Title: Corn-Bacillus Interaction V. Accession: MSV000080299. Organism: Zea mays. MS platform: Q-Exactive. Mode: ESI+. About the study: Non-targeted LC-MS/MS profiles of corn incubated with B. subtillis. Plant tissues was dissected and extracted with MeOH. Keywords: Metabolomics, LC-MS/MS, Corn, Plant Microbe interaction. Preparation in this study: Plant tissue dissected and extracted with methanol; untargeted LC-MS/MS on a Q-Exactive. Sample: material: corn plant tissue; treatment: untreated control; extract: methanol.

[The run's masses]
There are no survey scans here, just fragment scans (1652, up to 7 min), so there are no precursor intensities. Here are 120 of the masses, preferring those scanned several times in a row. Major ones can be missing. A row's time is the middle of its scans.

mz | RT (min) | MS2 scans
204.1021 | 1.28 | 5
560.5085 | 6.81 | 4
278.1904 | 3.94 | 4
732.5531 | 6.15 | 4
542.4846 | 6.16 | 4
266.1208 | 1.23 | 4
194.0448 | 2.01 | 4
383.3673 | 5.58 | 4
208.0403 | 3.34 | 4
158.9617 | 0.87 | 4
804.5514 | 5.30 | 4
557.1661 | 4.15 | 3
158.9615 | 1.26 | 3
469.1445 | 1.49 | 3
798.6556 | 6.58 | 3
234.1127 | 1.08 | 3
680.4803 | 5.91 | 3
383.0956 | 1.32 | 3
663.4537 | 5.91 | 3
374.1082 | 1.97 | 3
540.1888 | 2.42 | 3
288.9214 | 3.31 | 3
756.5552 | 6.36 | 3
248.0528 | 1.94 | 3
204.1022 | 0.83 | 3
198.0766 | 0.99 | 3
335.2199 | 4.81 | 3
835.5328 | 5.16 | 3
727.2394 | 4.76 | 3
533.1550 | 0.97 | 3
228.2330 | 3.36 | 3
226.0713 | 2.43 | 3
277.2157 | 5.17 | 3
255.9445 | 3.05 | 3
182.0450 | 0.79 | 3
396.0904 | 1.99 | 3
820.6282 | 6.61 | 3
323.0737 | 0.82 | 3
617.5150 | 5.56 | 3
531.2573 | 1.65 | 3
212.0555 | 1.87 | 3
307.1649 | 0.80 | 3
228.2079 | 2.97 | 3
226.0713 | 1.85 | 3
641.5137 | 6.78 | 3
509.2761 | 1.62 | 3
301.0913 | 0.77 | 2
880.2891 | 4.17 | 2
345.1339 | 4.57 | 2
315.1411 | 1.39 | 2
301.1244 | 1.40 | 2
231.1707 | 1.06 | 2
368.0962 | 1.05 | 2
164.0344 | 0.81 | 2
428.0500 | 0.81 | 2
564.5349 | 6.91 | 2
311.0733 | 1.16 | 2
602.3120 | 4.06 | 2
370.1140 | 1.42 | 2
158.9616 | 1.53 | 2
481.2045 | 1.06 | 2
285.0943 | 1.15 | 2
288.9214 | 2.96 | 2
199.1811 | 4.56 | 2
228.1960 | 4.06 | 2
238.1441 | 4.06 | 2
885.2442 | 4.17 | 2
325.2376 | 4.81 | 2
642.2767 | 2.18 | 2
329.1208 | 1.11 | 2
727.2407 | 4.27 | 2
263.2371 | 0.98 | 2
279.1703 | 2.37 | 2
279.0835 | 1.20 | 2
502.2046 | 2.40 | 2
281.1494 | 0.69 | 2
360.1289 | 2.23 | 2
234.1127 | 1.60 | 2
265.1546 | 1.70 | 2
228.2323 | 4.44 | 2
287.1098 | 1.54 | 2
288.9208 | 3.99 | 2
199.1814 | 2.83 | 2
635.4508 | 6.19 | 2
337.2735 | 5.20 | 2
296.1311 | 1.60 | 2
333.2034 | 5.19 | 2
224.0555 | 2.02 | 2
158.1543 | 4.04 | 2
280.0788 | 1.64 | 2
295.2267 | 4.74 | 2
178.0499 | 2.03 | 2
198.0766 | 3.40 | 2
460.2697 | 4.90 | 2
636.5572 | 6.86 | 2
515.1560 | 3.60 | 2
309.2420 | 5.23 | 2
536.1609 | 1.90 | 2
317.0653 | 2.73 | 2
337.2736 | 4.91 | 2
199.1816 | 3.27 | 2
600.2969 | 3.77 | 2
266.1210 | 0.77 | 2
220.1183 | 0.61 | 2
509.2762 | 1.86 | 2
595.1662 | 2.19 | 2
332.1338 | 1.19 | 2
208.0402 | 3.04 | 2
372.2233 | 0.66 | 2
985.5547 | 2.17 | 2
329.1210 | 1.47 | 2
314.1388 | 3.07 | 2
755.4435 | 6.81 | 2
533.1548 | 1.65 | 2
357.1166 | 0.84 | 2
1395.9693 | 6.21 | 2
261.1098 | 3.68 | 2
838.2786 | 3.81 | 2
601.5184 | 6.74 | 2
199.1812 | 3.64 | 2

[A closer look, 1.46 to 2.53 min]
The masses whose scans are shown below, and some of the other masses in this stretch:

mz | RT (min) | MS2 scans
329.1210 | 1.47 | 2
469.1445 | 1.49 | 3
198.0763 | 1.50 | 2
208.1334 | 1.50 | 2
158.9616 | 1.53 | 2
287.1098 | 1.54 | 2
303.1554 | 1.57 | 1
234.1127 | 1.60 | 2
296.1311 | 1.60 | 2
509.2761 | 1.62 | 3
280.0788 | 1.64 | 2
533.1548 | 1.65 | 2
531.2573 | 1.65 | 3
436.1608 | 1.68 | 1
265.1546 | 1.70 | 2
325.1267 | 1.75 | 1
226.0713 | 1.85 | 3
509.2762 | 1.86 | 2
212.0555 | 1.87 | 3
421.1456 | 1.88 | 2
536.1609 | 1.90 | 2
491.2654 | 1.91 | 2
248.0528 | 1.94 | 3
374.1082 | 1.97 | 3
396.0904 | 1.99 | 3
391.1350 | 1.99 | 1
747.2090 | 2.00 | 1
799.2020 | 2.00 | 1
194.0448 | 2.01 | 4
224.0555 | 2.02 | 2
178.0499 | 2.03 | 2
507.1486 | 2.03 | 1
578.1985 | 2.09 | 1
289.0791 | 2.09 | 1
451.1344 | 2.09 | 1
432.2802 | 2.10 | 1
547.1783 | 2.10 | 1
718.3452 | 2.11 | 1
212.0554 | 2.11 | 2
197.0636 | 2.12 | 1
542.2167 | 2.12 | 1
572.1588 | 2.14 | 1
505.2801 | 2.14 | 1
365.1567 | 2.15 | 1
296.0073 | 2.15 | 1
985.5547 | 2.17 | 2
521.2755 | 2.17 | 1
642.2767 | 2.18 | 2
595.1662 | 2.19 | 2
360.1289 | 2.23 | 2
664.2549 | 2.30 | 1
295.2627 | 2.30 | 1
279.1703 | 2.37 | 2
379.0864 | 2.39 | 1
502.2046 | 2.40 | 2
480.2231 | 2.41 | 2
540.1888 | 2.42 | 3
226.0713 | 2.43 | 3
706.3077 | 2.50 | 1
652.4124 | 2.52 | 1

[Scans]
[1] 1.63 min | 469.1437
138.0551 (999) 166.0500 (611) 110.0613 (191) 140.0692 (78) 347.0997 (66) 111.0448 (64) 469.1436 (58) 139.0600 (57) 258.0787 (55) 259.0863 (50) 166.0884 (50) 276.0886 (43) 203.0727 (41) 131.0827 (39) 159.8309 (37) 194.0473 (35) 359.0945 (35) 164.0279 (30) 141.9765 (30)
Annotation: Likely metal adduct ion.

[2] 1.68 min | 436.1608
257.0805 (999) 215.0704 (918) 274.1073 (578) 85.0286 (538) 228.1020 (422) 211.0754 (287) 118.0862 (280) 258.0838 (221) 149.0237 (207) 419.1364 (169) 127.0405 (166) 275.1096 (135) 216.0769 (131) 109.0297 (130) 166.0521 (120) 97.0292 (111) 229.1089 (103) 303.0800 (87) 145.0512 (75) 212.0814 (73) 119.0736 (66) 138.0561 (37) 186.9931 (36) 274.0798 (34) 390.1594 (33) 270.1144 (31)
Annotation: Likely formula C21H25NO9 ([M+H]+, ion C21H26NO9+).
Assigned peaks:
- 85.0286 = C4H5O2+
- 97.0292 = C5H5O2+
- 118.0862 = C5H12NO2+
- 149.0237 = C8H5O3+
- 211.0754 = C14H11O2+
- 215.0704 = C13H11O3+
- 228.1020 = C14H14NO2+
- 229.1089 = C14H15NO2+•
- 257.0805 = C15H13O4+
- 274.1073 = C15H16NO4+
Structure candidates for C21H25NO9 [M+H]+, most likely first:
- NC(Cc1ccc(Oc2ccc(OC3OC(CO)C(O)C(O)C3O)cc2)cc1)C(=O)O (in silico): 15%
- something else: 85%

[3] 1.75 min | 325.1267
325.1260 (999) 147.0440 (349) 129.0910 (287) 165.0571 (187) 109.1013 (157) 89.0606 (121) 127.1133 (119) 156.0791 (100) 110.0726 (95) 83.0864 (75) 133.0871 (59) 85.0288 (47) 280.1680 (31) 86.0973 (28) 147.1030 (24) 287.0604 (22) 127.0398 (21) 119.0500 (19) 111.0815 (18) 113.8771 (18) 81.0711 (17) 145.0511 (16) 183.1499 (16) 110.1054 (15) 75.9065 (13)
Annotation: Small ions: 127.0398 C6H7O3+, 109.1013 C8H13+, 85.0288 C4H5O2+, 83.0864 C6H11+.

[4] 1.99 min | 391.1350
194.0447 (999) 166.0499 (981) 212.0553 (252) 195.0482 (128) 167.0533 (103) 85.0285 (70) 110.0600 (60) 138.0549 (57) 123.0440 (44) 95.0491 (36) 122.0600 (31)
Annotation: DIMBOA + O-Hex, COc1ccc2c(c1)OC(OC1OC(CO)C(O)C(O)C1O)C(=O)N2O or a close isomer (C15H19NO10, [M+NH4]+). Class: Organooxygen compounds.
Assigned peaks:
- 85.0285 = C4H5O2+
- 110.0600 = C6H8NO+
- 123.0440 = C7H7O2+
- 138.0549 = C7H8NO2+
- 166.0499 = C8H8NO3+
- 194.0447 = C9H8NO4+
- 212.0553 = C9H10NO5+

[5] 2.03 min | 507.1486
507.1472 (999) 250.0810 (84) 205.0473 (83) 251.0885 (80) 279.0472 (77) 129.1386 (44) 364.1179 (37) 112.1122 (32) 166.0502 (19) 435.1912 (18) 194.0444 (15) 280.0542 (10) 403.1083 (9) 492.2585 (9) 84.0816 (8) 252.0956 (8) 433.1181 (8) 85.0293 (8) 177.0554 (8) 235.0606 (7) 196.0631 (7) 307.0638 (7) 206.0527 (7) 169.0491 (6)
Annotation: Small ions: 129.1386 C7H17N2+, 112.1122 C7H14N+, 85.0293 C4H5O2+, 84.0816 C5H10N+.

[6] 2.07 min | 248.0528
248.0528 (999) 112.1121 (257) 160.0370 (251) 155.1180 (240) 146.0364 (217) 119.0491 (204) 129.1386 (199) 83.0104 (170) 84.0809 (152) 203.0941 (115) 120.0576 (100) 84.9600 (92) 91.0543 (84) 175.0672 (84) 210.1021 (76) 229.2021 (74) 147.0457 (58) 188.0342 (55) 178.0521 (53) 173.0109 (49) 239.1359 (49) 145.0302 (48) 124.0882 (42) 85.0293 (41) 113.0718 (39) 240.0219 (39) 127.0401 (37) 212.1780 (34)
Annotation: Best ion formula, uncertain: C10H11NNaO5+. This scan alone may not settle the call.

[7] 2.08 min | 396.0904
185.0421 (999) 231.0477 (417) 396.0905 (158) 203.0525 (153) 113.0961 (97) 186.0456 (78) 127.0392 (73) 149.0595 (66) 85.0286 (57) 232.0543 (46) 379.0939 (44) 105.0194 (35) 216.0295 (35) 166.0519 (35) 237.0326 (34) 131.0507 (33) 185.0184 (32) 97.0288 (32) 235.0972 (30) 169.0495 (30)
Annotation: Elutes with scan 4, and the two masses fit one molecule, C15H19NO10, as [M+NH4]+ there and [M+Na]+ here. [M+Na]+ of C15H19NO10; a weak lead is DIMBOA + O-Hex, COc1ccc2c(c1)OC(OC1OC(CO)C(O)C(O)C1O)C(=O)N2O or something close to it. This scan alone may not settle the call.
Assigned peaks:
- 85.0286 = C4H5O2+
- 113.0961 = C7H13O+
- 127.0392 = C6H7O3+
- 149.0595 = C9H9O2+
- 185.0421 = C6H10NaO5+
- 203.0525 = C6H12NaO6+
- 231.0477 = C7H12NaO7+
- 396.0905 = precursor

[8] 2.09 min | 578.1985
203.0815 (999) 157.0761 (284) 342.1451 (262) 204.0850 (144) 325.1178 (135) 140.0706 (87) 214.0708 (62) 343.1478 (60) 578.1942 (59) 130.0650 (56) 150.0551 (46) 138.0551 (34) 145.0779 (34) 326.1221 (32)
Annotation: Small ions: 157.0761 C10H9N2+, 140.0706 C7H10NO2+, 130.0650 C9H8N+. Formula candidates: C18H38N5O12P2+, score 0.42.

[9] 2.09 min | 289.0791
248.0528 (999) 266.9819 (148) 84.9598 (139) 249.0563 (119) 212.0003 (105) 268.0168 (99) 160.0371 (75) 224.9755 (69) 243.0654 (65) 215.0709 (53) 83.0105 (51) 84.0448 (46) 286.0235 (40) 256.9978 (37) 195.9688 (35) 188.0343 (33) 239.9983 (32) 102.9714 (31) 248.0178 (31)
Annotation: Reads as iron adduct ion (FeC11H23NO2S+).

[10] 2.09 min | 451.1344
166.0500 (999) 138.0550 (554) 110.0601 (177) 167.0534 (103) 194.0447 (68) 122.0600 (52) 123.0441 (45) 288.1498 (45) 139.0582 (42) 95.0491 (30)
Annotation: Best ion formula, uncertain: C20H23N2O10+.
Assigned peaks:
- 110.0601 = C6H8NO+
- 122.0600 = C7H8NO+
- 123.0441 = C7H7O2+
- 138.0550 = C7H8NO2+
- 166.0500 = C8H8NO3+
- 194.0447 = C9H8NO4+

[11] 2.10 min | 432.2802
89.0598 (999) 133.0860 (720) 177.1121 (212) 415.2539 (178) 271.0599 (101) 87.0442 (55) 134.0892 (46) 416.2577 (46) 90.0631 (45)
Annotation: Likely Nonaethylene glycol, OCCOCCOCCOCCOCCOCCOCCOCCOCCO (C18H38O10, [M+NH4]+). Class: Organooxygen compounds.
Assigned peaks:
- 87.0442 = C4H7O2+
- 89.0598 = C4H9O2+ (*CCOCCO)
- 133.0860 = C6H13O3+ (*CCOCCOCCO)
- 177.1121 = C8H17O4+ (*CCOCCOCCOCCO)
- 415.2539 = C18H39O10+ (NH3 lost)
Structure candidates for C18H38O10 [M+NH4]+, most likely first:
- Nonaethylene glycol, OCCOCCOCCOCCOCCOCCOCCOCCOCCO: 87%
- something else: 13%

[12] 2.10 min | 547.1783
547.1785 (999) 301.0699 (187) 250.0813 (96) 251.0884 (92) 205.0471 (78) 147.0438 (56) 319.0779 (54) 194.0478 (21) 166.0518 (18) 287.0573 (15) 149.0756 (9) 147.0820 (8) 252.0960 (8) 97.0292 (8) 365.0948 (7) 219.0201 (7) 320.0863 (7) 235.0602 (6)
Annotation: Likely formula C25H32O12 ([M+Na]+, ion C25H32NaO12+). This scan alone may not settle the call.
Assigned peaks:
- 97.0292 = C5H5O2+
- 147.0438 = C9H7O2+
- 205.0471 = C9H10NaO4+
- 250.0813 = C11H15NaO5+•
- 251.0884 = C11H16NaO5+
- 319.0779 = C14H16NaO7+
- 547.1785 = precursor

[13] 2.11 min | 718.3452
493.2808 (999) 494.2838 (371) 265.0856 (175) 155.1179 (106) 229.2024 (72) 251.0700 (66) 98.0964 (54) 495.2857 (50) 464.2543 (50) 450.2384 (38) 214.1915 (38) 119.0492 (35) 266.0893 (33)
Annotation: Small ions: 155.1179 C8H15N2O+, 98.0964 C6H12N+. Formula candidates: C39H52N5O4S2+, score 0.13.

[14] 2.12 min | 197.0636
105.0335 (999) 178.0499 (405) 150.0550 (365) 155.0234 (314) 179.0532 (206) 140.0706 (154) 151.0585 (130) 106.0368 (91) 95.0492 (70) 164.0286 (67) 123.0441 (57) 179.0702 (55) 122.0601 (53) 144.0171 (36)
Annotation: Likely formula C9H9NO4 ([M+H]+, ion C9H10NO4+). What was isolated is the M+1 isotope of that ion.

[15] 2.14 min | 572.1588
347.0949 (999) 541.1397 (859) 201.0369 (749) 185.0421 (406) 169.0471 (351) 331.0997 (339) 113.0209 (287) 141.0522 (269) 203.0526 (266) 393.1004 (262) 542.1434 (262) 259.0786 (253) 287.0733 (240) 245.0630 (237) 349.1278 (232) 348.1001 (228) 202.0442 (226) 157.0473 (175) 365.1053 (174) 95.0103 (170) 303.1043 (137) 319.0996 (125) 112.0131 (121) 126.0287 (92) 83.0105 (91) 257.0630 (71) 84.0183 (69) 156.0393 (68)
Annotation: Best ion formula, uncertain: C22H31NNaO15+.
Assigned peaks:
- 83.0105 = C2H4NaO2+
- 95.0103 = C3H4NaO2+
- 113.0209 = C3H6NaO3+
- 141.0522 = C5H10NaO3+
- 157.0473 = C5H10NaO4+
- 169.0471 = C6H10NaO4+
- 185.0421 = C6H10NaO5+
- 201.0369 = C6H10NaO6+
- 203.0526 = C6H12NaO6+
- 245.0630 = C8H14NaO7+
- 257.0630 = C9H14NaO7+
- 259.0786 = C9H16NaO7+
- 287.0733 = C10H16NaO8+
- 303.1043 = C11H20NaO8+
- 319.0996 = C11H20NaO9+
- 331.0997 = C12H20NaO9+
- 347.0949 = C12H20NaO10+
- 349.1278 = C18H21O7+
- 365.1053 = C12H22NaO11+
- 393.1004 = C13H22NaO12+
- 541.1397 = C21H28NNaO14+•

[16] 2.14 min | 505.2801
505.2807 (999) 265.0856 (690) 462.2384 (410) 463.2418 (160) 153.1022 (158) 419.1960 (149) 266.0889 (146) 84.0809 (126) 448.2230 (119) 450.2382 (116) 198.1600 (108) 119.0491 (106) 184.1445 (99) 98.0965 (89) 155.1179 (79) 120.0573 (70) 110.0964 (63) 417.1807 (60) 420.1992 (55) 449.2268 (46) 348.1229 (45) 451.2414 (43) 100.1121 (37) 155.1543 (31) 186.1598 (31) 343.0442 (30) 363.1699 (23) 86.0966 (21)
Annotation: Best ion formula, uncertain: C29H37N4O4+.
Assigned peaks:
- 84.0809 = C5H10N+
- 98.0965 = C6H12N+
- 100.1121 = C6H14N+
- 110.0964 = C7H12N+
- 119.0491 = C8H7O+
- 120.0573 = C8H8O+•
- 153.1022 = C8H13N2O+
- 155.1179 = C8H15N2O+
- 155.1543 = C9H19N2+
- 184.1445 = C9H18N3O+
- 186.1598 = C9H20N3O+
- 198.1600 = C10H20N3O+
- 265.0856 = C17H13O3+
- 348.1229 = C21H18NO4+
- 417.1807 = C25H25N2O4+ (C4H12N2 lost)
- 419.1960 = C25H27N2O4+ (C4H10N2 lost)
- 448.2230 = C26H30N3O4+ (C3H7N lost)
- 450.2382 = C26H32N3O4+ (C3H5N lost)
- 462.2384 = C27H32N3O4+ (C2H5N lost)
- 505.2807 = precursor

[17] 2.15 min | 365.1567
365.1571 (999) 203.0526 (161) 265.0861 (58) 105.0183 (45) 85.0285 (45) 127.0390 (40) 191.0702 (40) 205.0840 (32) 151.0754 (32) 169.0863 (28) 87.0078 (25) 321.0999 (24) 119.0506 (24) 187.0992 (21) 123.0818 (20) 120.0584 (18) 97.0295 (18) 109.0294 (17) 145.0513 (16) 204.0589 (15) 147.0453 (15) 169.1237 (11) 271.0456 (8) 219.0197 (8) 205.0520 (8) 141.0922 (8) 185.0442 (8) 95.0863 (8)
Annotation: Likely formula C17H26O7 ([M+Na]+, ion C17H26NaO7+).
Assigned peaks:
- 85.0285 = C4H5O2+
- 87.0078 = C3H3O3+
- 95.0863 = C7H11+
- 105.0183 = C3H5O4+
- 109.0294 = C6H5O2+
- 127.0390 = C6H7O3+
- 151.0754 = C9H11O2+
- 169.0863 = C9H13O3+
- 185.0442 = C8H9O5+
- 191.0702 = C11H11O3+
- 203.0526 = C6H12NaO6+
- 205.0840 = C10H14NaO3+
- 365.1571 = precursor

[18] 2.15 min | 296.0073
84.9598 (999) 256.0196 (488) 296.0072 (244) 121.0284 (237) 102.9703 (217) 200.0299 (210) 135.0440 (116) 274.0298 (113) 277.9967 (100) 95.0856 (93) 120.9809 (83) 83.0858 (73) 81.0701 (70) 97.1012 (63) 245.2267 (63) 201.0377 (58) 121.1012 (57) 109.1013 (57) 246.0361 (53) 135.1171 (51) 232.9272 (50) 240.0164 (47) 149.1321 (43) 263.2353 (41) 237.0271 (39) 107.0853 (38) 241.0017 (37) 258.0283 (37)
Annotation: Mass differences fit H2O to 277.9967. Small ions: 95.0856 C7H11+, 83.0858 C6H11+, 81.0701 C6H9+.

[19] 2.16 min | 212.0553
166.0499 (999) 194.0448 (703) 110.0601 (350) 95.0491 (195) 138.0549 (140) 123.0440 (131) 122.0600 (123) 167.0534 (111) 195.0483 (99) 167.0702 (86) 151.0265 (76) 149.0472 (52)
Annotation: Likely DIMBOA, COc1ccc2c(c1)OC(O)C(=O)N2O (C9H9NO5, [M+H]+). Class: Benzoxazines.
Assigned peaks:
- 95.0491 = C6H7O+
- 110.0601 = C6H8NO+
- 122.0600 = C7H8NO+ (C2H2O4 lost)
- 123.0440 = C7H7O2+ (C2H3NO3 lost)
- 138.0549 = C7H8NO2+ (C2H2O3 lost)
- 166.0499 = C8H8NO3+ (CH2O2 lost)
- 194.0448 = C9H8NO4+ (H2O lost)
Structure candidates for C9H9NO5 [M+H]+, most likely first:
- DIMBOA, COc1ccc2c(c1)OC(O)C(=O)N2O: 79%
- something else: 21%

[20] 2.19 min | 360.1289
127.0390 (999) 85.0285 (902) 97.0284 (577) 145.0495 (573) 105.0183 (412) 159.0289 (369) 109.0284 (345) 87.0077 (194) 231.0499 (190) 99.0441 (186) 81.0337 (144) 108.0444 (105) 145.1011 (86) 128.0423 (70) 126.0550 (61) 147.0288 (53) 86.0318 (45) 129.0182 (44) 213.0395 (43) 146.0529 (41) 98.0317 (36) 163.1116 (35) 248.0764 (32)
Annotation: Likely O=C(O)CC(=O)OCC1OC(Oc2ccccc2)C(O)C(O)C1O or a close isomer (C15H18O9, [M+NH4]+).
Assigned peaks:
- 81.0337 = C5H5O+
- 85.0285 = C4H5O2+
- 87.0077 = C3H3O3+
- 97.0284 = C5H5O2+
- 99.0441 = C5H7O2+
- 105.0183 = C3H5O4+
- 109.0284 = C6H5O2+
- 127.0390 = C6H7O3+
- 129.0182 = C5H5O4+
- 145.0495 = C6H9O4+
- 145.1011 = C11H13+
- 147.0288 = C5H7O5+
- 159.0289 = C6H7O5+
- 213.0395 = C9H9O6+
- 231.0499 = C9H11O7+

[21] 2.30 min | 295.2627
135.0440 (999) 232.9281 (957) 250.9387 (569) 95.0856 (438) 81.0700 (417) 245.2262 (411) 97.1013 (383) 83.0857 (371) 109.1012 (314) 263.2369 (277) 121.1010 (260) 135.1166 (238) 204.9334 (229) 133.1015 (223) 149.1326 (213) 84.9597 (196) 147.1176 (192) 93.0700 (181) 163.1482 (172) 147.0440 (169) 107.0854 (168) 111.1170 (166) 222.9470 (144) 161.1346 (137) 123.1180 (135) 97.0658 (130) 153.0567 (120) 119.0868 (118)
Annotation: Best ion formula, uncertain: C19H35O2+.
Assigned peaks:
- 81.0700 = C6H9+
- 83.0857 = C6H11+
- 93.0700 = C7H9+
- 95.0856 = C7H11+
- 97.0658 = C6H9O+
- 97.1013 = C7H13+
- 107.0854 = C8H11+
- 109.1012 = C8H13+
- 111.1170 = C8H15+
- 121.1010 = C9H13+
- 133.1015 = C10H13+
- 135.1166 = C10H15+
- 147.1176 = C11H15+
- 149.1326 = C11H17+
- 163.1482 = C12H19+
- 245.2262 = C18H29+
- 263.2369 = C18H31O+ (CH4O lost)

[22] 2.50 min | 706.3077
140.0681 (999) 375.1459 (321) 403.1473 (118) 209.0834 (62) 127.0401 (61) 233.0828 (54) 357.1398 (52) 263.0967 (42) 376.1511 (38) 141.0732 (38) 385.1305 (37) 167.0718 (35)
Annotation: Composition C35H48NO14+; not identified further. This scan alone may not settle the call. Some main peaks are unassigned, so the spectrum may be mixed.

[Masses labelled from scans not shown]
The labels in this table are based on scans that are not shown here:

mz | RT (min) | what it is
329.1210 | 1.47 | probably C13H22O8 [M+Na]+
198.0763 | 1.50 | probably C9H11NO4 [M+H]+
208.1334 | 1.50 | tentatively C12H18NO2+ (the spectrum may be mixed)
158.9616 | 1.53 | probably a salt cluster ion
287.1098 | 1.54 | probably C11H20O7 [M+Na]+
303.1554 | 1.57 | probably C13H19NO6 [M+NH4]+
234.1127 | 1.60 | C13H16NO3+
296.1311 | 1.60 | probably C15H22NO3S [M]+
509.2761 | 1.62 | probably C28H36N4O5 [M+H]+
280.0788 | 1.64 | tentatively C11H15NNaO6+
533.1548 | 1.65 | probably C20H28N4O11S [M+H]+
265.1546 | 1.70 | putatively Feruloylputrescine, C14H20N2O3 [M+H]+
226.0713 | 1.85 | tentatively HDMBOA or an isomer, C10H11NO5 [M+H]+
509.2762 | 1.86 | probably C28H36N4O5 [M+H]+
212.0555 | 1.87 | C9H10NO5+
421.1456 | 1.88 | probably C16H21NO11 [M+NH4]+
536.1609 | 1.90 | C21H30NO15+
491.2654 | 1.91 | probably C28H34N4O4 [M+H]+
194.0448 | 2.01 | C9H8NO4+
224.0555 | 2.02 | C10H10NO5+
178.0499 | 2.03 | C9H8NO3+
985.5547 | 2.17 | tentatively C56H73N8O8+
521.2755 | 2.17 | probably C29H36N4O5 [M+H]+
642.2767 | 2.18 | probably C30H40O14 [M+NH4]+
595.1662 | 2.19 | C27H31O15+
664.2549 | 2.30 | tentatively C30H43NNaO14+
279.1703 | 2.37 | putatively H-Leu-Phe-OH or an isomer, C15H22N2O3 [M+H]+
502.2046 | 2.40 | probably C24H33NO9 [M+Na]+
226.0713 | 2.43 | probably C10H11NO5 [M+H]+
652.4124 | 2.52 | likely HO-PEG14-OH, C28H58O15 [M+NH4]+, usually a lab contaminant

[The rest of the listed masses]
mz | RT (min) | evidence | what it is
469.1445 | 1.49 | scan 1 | probably a metal adduct ion
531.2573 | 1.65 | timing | probably [M+Na]+ of the molecule that gives 509.2761 (C28H36N4O5)
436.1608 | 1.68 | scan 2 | probably C21H25NO9 [M+H]+
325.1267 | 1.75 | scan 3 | not assigned
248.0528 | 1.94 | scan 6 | tentatively C10H11NNaO5+
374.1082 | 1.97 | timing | probably [M+H]+ of the molecule that gives 391.1350 (DIMBOA + O-Hex or an isomer)
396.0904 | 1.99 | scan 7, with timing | probably [M+Na]+ of the molecule that gives 391.1350 (DIMBOA + O-Hex or an isomer)
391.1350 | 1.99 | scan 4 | DIMBOA + O-Hex or an isomer, C15H19NO10 [M+NH4]+
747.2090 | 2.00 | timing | probably [2M+H]+ of the molecule that gives 391.1350 (DIMBOA + O-Hex or an isomer)
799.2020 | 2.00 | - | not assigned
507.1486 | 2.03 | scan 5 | not assigned
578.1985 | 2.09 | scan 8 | not assigned
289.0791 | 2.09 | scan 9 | probably an iron adduct ion
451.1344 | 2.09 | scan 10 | tentatively C20H23N2O10+
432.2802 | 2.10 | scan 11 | likely Nonaethylene glycol, C18H38O10 [M+NH4]+, usually a lab contaminant
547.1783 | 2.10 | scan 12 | probably C25H32O12 [M+Na]+
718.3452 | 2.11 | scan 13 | not assigned
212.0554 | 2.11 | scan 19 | likely DIMBOA, C9H9NO5 [M+H]+
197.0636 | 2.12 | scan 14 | perhaps an isotope peak of C9H10NO4+
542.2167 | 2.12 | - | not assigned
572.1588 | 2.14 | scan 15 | tentatively C22H31NNaO15+
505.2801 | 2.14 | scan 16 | tentatively C29H37N4O4+
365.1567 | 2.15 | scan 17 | probably C17H26O7 [M+Na]+
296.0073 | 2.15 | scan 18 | not assigned
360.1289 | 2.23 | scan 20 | likely O=C(O)CC(=O)OCC1OC(Oc2ccccc2)C(O)C(O)C1O or an isomer, C15H18O9 [M+NH4]+
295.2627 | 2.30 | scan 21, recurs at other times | tentatively C19H35O2+ (perhaps background, or a peak's tail)
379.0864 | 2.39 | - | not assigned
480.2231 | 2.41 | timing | probably [M+H]+ of the molecule that gives 502.2046 (C24H33NO9)
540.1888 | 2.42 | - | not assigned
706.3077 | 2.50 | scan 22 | probably C35H48NO14+ (the spectrum may be mixed)

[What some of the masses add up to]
- At 1.62 min, 2 masses probably come from one molecule, C28H36N4O5: 509.2761 [M+H]+ and 531.2573 [M+Na]+.
- At 1.99 min, 4 masses probably come from one molecule, DIMBOA + O-Hex or an isomer (C15H19NO10): 391.1350 [M+NH4]+, 374.1082 [M+H]+, 396.0904 [M+Na]+ and 747.2090 [2M+H]+.
- At 2.40 min, 2 masses probably come from one molecule, C24H33NO9: 502.2046 [M+Na]+ and 480.2231 [M+H]+.